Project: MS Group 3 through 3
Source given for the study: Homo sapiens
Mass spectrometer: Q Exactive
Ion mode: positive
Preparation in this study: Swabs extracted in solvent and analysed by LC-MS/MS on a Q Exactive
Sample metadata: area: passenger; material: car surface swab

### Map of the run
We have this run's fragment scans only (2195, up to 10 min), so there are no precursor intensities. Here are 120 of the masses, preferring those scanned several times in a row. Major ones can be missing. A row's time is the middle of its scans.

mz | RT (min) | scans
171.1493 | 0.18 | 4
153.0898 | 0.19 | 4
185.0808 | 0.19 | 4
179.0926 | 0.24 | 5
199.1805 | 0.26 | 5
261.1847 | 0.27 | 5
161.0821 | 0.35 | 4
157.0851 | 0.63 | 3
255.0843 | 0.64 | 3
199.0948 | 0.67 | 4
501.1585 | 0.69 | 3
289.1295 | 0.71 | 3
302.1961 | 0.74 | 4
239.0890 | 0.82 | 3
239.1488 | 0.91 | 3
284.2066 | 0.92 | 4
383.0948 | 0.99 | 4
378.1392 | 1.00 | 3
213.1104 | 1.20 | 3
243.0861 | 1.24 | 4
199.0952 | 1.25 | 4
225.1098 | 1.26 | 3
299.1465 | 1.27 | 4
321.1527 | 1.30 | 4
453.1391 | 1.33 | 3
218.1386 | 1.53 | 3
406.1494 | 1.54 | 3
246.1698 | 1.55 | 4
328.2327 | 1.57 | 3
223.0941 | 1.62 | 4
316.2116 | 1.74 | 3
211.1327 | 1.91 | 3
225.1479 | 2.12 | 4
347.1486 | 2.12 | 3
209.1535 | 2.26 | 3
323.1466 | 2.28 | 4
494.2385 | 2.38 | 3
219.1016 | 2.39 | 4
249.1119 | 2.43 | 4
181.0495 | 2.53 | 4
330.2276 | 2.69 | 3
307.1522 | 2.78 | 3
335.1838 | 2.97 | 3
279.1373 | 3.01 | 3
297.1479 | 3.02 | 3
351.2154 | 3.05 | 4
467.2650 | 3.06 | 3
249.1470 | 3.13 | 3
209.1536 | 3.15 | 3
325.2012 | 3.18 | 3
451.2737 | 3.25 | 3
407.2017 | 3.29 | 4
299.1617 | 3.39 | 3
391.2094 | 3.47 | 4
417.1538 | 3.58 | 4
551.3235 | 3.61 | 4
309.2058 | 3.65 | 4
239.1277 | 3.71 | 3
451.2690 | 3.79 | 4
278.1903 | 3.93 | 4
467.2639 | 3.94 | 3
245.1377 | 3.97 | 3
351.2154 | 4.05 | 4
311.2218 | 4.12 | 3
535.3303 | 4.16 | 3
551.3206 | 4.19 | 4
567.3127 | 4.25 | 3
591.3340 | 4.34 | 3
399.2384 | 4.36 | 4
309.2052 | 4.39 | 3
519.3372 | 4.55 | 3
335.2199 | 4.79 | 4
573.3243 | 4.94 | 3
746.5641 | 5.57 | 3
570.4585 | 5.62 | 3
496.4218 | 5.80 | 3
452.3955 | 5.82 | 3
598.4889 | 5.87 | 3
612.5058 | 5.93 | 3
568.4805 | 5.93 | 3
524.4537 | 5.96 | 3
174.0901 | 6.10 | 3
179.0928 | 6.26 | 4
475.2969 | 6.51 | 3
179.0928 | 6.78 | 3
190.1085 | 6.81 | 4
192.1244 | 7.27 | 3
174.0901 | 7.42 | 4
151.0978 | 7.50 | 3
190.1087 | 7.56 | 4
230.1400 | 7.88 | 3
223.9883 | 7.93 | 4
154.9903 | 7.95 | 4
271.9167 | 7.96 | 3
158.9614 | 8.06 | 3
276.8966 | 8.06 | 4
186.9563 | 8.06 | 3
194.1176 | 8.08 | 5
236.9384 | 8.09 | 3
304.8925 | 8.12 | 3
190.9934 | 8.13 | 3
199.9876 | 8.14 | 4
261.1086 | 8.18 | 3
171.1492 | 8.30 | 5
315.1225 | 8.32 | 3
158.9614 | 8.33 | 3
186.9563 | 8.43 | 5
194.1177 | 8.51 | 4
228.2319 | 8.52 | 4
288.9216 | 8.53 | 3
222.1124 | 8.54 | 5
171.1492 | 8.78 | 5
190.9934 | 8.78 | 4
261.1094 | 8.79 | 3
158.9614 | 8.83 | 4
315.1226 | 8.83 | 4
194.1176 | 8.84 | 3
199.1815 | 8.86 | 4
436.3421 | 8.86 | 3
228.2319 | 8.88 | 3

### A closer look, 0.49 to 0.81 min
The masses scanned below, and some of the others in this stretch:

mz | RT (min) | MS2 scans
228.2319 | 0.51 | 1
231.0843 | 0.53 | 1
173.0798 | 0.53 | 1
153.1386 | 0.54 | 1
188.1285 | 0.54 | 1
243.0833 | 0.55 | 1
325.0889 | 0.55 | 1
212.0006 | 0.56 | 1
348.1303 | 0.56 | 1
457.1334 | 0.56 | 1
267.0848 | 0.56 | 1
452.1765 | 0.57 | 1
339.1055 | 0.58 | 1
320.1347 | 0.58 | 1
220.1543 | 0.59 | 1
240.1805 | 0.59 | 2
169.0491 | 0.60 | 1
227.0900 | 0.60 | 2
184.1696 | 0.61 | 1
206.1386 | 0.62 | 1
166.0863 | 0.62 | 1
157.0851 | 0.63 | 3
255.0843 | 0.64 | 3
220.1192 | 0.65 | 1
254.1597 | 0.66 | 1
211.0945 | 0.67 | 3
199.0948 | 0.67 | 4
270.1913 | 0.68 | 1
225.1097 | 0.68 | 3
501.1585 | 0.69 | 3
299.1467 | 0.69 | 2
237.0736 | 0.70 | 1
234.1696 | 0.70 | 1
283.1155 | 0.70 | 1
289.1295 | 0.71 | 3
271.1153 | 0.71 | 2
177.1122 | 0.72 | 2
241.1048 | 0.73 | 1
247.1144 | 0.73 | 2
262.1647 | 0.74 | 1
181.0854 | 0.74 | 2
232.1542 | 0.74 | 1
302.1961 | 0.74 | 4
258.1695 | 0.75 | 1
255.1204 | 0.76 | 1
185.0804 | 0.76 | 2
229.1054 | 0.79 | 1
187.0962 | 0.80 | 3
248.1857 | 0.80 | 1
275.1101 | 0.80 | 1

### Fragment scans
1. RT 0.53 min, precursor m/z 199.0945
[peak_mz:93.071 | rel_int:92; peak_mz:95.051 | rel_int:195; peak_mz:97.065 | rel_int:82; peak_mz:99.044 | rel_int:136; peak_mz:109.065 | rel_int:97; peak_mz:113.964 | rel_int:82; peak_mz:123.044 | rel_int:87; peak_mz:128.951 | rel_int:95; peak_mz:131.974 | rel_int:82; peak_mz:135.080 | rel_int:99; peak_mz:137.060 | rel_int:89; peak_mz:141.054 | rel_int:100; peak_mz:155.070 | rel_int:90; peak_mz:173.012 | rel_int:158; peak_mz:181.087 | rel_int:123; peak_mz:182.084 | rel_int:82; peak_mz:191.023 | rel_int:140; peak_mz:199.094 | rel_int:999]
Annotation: By mass alone: 123.044 C7H7O2+.

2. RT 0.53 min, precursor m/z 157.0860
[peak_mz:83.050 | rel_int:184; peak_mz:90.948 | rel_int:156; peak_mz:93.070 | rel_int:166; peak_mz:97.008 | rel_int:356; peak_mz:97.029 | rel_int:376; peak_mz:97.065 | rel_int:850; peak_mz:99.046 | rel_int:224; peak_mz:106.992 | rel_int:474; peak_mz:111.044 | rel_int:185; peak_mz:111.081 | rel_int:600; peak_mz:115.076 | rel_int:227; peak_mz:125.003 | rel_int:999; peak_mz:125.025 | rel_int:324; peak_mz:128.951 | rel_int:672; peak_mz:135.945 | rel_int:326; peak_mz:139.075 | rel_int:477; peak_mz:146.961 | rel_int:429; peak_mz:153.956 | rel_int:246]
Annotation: C8H13O3+; most likely C8H12O3 as [M+H]+. No structure assigned. Some main peaks are unassigned, so the spectrum may be mixed.

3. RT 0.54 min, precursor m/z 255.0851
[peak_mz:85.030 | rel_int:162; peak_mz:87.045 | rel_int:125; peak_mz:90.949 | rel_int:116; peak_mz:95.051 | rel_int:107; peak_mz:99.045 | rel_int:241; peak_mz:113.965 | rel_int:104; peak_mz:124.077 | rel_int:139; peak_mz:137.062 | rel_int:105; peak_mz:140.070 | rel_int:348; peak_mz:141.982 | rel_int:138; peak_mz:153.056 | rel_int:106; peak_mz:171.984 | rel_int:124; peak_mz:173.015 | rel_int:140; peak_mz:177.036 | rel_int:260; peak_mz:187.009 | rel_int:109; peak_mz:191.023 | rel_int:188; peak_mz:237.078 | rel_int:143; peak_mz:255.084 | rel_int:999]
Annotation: Ion formula probably C10H16NaO6+. Another ion of the same compound would help confirm this.

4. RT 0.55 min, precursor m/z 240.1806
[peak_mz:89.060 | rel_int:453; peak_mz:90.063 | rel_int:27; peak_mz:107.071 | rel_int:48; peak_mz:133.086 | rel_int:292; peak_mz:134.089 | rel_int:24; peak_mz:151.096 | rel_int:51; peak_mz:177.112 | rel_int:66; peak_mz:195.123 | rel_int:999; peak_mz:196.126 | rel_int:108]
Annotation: Likely 3,6,9,12-Tetraoxatetradecan-1-ol, CCOCCOCCOCCOCCO (C10H22O5, [M+NH4]+). (p = 0.73). Class: Organooxygen compounds.
Assigned peaks: 89.060 C4H9O2+ | 107.071 C4H11O3+ (*OCCOCCO) | 151.096 C6H15O4+ (*OCCOCCOCCO) | 177.112 C8H17O4+ | 195.123 C8H19O5+ (loss of C2H7N)
Chance of each structure for C10H22O5 [M+NH4]+: 3,6,9,12-Tetraoxatetradecan-1-ol, CCOCCOCCOCCOCCO 0.73 | other 0.27

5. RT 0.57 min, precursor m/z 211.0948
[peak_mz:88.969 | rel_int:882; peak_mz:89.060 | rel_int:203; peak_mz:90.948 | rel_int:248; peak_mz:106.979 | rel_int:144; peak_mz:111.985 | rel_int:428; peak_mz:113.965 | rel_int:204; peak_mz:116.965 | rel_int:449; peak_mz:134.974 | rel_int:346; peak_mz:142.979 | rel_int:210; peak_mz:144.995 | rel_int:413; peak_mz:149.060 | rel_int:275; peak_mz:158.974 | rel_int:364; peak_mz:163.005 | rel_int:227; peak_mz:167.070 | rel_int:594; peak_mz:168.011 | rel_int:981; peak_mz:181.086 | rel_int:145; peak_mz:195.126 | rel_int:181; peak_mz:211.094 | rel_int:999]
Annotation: By mass alone: 89.060 C4H9O2+. Possible markers: 89.060 (polyethylene glycol unit).

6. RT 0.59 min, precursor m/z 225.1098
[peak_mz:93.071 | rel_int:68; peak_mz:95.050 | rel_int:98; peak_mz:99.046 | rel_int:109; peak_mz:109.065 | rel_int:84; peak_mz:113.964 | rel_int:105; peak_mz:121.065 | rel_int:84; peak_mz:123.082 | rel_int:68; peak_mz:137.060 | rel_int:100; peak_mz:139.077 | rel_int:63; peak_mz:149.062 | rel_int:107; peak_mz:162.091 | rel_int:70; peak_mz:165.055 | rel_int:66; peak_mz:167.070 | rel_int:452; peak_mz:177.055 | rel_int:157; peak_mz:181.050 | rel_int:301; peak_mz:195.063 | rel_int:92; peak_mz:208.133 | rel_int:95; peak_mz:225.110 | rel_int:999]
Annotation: No confident match or formula.

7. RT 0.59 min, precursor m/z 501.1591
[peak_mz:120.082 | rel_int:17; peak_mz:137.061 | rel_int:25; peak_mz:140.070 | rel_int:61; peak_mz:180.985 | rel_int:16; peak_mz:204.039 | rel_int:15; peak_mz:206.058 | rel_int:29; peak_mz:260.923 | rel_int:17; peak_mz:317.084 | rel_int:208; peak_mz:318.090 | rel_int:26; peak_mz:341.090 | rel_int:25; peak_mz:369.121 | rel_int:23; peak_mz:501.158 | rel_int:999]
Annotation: C20H30NaO13+; most likely C20H30O13 as [M+Na]+. No structure assigned. This scan alone may not settle the call. (p = 0.87).
Assigned peaks: 206.058 C11H10O4+• | 317.084 C11H18NaO9+ | 501.158 C20H30NaO13+ precursor

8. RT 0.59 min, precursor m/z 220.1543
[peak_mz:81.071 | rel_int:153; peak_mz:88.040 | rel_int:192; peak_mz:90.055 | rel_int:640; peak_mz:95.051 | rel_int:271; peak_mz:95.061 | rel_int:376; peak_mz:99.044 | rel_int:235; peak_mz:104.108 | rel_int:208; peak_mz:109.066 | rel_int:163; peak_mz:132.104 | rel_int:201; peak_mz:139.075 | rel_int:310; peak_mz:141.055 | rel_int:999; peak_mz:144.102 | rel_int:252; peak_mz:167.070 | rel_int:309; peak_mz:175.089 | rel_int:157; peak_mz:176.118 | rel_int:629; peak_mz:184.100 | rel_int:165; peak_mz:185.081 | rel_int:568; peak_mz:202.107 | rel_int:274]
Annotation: Ion formula probably C10H22NO4+. Another ion of the same compound would help confirm this. Some main peaks are unassigned, so the spectrum may be mixed.

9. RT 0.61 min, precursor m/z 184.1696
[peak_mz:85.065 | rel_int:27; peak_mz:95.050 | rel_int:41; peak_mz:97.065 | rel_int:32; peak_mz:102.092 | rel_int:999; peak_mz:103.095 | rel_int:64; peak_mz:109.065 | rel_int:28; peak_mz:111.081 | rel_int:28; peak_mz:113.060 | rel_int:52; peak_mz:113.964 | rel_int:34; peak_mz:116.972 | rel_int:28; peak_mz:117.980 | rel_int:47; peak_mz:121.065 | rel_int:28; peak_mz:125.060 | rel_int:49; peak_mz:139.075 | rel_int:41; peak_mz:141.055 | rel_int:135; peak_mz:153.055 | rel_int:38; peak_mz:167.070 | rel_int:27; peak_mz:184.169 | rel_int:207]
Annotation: C11H22NO+; most likely C11H21NO as [M+H]+. No structure assigned. (p = 0.75).
Assigned peaks: 95.050 C6H7O+ | 102.092 C5H12NO+ (loss of C6H10) | 184.169 C11H22NO+ precursor

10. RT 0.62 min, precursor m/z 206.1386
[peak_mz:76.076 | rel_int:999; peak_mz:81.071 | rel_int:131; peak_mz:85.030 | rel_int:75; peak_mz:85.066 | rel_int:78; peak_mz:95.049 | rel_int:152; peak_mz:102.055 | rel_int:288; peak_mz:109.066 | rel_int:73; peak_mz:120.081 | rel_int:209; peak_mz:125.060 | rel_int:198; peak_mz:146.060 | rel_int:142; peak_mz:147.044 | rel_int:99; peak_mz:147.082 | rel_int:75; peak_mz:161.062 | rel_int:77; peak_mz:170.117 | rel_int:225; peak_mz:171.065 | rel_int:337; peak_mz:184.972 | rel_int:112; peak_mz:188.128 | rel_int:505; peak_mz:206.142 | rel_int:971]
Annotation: Neutral losses: H2O to 188.128, 2 H2O to 170.117. By mass alone: 102.055 C4H8NO2+, 76.076 C3H10NO+.

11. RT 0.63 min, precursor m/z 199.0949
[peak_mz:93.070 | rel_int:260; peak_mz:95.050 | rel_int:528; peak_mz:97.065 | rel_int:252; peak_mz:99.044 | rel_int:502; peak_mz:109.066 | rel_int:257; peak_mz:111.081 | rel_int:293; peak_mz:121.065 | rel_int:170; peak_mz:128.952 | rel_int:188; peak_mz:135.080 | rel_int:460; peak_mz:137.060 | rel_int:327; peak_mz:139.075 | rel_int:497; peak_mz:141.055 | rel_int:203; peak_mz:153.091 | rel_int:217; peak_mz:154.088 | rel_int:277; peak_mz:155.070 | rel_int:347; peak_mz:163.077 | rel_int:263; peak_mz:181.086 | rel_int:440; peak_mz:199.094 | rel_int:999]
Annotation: Neutral losses: H2O to 181.086. By mass alone: 155.070 C8H11O3+, 141.055 C7H9O3+, 121.065 C8H9O+, 111.081 C7H11O+, 99.044 C5H7O2+, 97.065 C6H9O+, 95.050 C6H7O+, 93.070 C7H9+.

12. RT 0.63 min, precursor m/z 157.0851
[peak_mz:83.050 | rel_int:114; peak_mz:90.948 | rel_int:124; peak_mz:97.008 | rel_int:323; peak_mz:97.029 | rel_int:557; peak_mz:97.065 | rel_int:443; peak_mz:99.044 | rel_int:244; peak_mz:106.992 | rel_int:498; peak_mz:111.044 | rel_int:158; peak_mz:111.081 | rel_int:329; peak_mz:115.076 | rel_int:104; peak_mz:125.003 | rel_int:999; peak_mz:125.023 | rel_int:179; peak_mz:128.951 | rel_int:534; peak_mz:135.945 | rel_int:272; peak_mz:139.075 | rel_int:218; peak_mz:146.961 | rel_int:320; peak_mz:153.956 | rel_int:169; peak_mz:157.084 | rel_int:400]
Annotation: Ion formula probably C8H13O3+. This scan alone may not settle the call. Some main peaks are unassigned, so the spectrum may be mixed.

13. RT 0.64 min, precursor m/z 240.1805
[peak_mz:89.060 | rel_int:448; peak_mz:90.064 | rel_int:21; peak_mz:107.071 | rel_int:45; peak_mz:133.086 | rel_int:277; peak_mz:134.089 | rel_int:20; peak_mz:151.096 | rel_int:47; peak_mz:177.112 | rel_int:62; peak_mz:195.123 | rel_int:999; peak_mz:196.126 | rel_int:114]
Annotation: Likely 3,6,9,12-Tetraoxatetradecan-1-ol, CCOCCOCCOCCOCCO (C10H22O5, [M+NH4]+). (p = 0.73). Class: Organooxygen compounds.
Assigned peaks: 89.060 C4H9O2+ | 107.071 C4H11O3+ (*OCCOCCO) | 151.096 C6H15O4+ (*OCCOCCOCCO) | 177.112 C8H17O4+ | 195.123 C8H19O5+ (loss of C2H7N)
Chance of each structure for C10H22O5 [M+NH4]+: 3,6,9,12-Tetraoxatetradecan-1-ol, CCOCCOCCOCCOCCO 0.73 | other 0.27

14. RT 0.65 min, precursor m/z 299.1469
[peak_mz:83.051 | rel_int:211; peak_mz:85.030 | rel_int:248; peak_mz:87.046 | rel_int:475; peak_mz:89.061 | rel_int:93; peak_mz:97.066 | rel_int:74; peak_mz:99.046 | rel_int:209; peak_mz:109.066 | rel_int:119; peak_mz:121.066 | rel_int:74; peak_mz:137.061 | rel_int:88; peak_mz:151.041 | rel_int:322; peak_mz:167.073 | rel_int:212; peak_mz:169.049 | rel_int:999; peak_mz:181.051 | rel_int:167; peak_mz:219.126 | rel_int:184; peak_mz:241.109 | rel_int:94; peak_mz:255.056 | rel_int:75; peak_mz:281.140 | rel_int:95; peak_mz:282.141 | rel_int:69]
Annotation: No annotation.

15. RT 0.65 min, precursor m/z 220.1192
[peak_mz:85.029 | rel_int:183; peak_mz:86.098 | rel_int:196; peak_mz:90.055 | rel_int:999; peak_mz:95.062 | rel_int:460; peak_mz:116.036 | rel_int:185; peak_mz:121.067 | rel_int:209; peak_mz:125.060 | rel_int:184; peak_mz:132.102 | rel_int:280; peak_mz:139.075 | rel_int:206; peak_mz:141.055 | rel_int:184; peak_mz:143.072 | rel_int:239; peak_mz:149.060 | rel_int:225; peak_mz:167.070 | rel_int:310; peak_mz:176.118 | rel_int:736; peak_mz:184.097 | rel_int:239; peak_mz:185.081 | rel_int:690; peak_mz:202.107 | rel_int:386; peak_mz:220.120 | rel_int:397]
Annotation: By mass alone: 132.102 C6H14NO2+, 90.055 C3H8NO2+, 85.029 C4H5O2+.

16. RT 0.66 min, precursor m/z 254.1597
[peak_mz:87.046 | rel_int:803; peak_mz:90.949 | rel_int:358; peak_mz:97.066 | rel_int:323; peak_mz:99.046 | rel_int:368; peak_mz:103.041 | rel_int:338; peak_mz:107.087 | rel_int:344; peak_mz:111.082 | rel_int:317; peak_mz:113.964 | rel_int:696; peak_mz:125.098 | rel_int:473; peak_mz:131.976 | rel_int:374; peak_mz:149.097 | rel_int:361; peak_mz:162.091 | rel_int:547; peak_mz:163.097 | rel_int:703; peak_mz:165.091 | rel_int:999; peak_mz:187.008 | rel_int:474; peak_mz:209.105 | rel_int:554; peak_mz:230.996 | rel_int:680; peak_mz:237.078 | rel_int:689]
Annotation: Ion formula C10H24NO6+; adduct and structure open. This scan alone may not settle the call. Some main peaks are unassigned, so the spectrum may be mixed.

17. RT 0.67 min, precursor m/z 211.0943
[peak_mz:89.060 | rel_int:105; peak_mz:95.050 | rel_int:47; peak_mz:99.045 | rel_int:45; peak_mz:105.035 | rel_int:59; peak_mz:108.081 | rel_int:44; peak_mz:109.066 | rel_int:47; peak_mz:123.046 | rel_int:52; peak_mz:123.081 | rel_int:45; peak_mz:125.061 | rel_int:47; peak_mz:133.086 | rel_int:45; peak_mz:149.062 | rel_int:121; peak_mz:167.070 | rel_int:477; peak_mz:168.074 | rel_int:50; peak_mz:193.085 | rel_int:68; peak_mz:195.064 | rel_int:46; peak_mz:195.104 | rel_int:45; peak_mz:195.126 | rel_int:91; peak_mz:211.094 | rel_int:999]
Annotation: Ion formula probably C9H16NaO4+. Another ion of the same compound would help confirm this.

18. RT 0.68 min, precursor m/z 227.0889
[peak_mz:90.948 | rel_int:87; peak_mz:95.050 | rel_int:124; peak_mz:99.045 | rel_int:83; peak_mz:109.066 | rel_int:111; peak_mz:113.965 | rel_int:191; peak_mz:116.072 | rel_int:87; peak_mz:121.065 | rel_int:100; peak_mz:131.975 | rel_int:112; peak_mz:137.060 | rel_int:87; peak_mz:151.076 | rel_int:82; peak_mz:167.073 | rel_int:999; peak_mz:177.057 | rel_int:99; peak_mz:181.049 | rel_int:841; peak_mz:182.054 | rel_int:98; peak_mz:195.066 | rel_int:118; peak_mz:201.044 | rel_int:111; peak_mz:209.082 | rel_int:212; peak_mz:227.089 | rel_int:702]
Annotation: Ion formula C9H16NaO5+; adduct and structure open. Another ion of the same compound would help confirm this. Some main peaks are unassigned, so the spectrum may be mixed.

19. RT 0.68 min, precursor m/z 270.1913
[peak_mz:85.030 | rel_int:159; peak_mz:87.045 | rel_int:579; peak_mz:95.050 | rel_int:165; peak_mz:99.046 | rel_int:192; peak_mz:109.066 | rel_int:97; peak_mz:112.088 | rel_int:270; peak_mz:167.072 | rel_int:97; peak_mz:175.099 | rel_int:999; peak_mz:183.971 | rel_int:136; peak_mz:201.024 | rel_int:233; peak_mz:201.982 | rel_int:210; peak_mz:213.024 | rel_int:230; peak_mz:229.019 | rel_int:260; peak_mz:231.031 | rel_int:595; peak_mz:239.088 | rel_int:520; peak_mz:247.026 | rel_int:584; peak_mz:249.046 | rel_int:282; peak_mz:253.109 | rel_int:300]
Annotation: Ion formula probably C11H28NO6+. This scan alone may not settle the call. Some main peaks are unassigned, so the spectrum may be mixed.

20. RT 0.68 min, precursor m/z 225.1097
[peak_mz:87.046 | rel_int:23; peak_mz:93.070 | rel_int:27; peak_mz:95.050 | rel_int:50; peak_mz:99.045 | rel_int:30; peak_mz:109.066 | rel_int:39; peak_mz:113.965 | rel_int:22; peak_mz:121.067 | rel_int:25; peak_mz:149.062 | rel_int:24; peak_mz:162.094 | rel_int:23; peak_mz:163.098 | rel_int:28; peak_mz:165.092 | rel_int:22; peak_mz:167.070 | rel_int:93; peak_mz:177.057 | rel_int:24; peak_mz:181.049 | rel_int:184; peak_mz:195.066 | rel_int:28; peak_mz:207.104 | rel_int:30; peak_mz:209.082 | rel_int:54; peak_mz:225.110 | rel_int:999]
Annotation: Ion formula probably C10H18NaO4+. This scan alone may not settle the call.

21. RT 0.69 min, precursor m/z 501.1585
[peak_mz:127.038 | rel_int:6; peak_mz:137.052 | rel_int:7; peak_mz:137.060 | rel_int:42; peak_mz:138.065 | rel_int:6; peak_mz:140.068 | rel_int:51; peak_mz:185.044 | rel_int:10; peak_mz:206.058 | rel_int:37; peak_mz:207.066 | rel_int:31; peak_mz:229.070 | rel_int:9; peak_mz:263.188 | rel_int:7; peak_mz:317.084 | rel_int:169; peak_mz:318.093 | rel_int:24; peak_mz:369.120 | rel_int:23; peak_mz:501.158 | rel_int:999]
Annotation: [M+Na]+ of C20H30O13; a weak lead is COc1cc(OC)c(OC2OC(COC3OCC(O)(CO)C3O)C(O)C(O)C2O)c(OC)c1 or something close to it. (p = 0.51). Class: Organooxygen compounds.
Assigned peaks: 137.060 C8H9O2+ | 185.044 C8H9O5+ | 206.058 C11H10O4+• | 207.066 C11H11O4+ | 229.070 C10H13O6+ | 317.084 C11H18NaO9+ | 501.158 C20H30NaO13+ precursor

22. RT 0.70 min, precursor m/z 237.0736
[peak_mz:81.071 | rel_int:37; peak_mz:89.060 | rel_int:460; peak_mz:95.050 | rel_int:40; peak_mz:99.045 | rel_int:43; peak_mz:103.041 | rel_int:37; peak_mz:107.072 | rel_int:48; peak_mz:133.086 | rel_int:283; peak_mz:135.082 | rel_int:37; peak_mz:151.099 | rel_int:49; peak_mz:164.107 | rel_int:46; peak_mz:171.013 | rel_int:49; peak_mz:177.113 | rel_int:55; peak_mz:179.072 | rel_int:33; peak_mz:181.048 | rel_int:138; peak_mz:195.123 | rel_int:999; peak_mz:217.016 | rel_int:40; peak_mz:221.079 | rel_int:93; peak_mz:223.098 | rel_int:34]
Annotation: Ion formula probably C10H14NaO5+. Another ion of the same compound would help confirm this. Some main peaks are unassigned, so the spectrum may be mixed.

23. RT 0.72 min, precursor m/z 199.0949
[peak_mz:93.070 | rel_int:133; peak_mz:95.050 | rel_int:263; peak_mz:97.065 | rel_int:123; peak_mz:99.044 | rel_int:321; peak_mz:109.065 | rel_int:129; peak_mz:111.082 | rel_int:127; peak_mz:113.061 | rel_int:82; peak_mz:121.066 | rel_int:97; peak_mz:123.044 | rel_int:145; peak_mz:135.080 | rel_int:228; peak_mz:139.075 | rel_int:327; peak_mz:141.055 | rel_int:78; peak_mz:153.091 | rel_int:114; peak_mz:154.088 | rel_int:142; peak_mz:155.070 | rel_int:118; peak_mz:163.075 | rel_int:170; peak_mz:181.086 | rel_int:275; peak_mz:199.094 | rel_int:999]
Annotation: Neutral losses: H2O to 181.086. By mass alone: 123.044 C7H7O2+, 109.065 C7H9O+.

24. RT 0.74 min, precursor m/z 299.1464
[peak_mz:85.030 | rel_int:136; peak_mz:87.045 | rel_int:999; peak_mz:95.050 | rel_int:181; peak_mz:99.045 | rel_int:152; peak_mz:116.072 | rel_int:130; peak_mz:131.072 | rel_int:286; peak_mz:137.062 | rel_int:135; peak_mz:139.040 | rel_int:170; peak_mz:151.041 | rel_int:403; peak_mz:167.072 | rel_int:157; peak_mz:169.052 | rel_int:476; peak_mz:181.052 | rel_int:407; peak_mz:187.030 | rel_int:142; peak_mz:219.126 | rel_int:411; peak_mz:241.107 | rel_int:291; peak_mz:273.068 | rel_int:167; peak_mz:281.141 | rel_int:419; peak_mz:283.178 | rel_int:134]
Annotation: By mass alone: 87.045 C4H7O2+.

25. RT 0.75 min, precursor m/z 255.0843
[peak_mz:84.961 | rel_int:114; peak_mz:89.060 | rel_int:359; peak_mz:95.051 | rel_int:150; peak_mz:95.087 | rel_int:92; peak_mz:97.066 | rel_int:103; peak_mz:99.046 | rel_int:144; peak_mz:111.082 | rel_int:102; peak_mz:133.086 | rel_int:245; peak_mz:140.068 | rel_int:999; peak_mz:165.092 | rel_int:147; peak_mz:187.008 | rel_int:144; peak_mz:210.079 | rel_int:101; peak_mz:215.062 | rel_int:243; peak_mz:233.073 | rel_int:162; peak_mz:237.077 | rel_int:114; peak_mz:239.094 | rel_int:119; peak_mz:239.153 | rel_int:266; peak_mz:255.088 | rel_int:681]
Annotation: Ion formula C10H16NaO6+; adduct and structure open. Another ion of the same compound would help confirm this.

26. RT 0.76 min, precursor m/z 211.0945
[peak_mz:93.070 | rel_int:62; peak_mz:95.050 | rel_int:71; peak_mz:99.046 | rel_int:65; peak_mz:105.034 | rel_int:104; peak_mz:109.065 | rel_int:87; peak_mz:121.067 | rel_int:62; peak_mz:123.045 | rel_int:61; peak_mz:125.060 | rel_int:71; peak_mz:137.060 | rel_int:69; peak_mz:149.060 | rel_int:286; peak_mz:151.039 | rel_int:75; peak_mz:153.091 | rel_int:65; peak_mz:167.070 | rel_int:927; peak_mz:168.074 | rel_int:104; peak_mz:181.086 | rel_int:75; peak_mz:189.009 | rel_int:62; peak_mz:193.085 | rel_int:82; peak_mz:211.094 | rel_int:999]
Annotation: Ion formula probably C9H16NaO4+. This spectrum alone may not be enough to confirm it.

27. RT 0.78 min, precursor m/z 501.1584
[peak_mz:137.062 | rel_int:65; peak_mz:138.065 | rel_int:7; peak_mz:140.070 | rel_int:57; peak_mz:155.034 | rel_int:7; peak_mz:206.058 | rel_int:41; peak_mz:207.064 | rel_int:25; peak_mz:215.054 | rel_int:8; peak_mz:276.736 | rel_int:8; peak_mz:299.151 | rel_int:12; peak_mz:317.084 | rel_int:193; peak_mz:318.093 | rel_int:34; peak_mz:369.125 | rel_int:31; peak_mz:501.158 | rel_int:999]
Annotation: [M+Na]+ of C20H30O13; a weak lead is COc1cc(OC)c(OC2OC(COC3OCC(O)(CO)C3O)C(O)C(O)C2O)c(OC)c1 or something close to it. (p = 0.51). Class: Organooxygen compounds.
Assigned peaks: 206.058 C11H10O4+• | 207.064 C11H11O4+ | 215.054 C9H11O6+ | 317.084 C11H18NaO9+ | 501.158 C20H30NaO13+ precursor

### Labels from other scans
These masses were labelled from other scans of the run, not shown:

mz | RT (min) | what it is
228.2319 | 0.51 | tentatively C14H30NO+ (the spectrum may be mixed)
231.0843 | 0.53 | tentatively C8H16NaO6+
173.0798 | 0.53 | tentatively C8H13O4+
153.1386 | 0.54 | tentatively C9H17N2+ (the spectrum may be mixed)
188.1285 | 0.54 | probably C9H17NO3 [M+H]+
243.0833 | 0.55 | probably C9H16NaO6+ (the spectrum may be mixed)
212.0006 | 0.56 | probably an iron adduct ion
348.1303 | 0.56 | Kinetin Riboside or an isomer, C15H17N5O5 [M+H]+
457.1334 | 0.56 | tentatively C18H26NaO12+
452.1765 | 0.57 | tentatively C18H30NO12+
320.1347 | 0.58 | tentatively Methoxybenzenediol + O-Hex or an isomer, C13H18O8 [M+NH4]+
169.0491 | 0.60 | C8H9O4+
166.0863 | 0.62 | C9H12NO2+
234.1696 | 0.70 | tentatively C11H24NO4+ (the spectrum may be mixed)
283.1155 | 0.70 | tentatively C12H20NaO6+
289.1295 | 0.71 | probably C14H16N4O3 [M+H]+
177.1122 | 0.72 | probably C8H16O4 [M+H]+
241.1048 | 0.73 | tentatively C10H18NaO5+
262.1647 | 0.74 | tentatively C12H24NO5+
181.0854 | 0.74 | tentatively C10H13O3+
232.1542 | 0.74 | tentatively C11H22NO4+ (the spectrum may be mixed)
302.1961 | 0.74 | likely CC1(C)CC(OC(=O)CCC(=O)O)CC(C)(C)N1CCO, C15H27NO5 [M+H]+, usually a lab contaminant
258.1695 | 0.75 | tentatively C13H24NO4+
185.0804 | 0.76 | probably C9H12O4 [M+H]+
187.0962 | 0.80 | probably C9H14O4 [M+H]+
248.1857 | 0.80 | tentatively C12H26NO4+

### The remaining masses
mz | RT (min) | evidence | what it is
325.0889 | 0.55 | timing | probably [M+Na]+ of the molecule that gives 320.1347 (tentatively Methoxybenzenediol + O-Hex or an isomer)
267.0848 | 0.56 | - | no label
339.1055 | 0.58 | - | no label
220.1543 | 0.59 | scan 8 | tentatively C10H22NO4+ (the spectrum may be mixed)
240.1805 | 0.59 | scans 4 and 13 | likely 3,6,9,12-Tetraoxatetradecan-1-ol, C10H22O5 [M+NH4]+, usually a lab contaminant
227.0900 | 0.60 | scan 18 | probably C9H16NaO5+ (the spectrum may be mixed)
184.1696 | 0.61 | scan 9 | probably C11H21NO [M+H]+
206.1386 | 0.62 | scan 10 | no label
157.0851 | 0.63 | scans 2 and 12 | probably C8H12O3 [M+H]+ (the spectrum may be mixed)
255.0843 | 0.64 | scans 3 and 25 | tentatively C10H16NaO6+
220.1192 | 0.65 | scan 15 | no label
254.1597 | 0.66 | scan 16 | probably C10H24NO6+ (the spectrum may be mixed)
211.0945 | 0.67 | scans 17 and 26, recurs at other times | tentatively C9H16NaO4+ (perhaps background, or a peak's tail)
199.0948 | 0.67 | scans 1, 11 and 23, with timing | probably [M+Na]+ of the molecule that gives 177.1122 (C8H16O4)
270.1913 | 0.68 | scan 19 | tentatively C11H28NO6+ (the spectrum may be mixed)
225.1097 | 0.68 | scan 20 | tentatively C10H18NaO4+
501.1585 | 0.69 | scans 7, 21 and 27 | tentatively COc1cc(OC)c(OC2OC(COC3OCC(O)(CO)C3O)C(O)C(O)C2O)c(OC)c1 or an isomer, C20H30O13 [M+Na]+
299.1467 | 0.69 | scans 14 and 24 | no label
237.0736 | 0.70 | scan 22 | tentatively C10H14NaO5+ (the spectrum may be mixed)
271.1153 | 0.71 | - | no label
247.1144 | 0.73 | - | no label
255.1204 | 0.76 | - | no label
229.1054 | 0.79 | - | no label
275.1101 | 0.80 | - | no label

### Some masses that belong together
- At 0.58 min, 2 masses probably come from one molecule, tentatively Methoxybenzenediol + O-Hex or an isomer (C13H18O8): 320.1347 [M+NH4]+ and 325.0889 [M+Na]+.
- At 0.72 min, 2 masses probably come from one molecule, C8H16O4: 177.1122 [M+H]+ and 199.0948 [M+Na]+.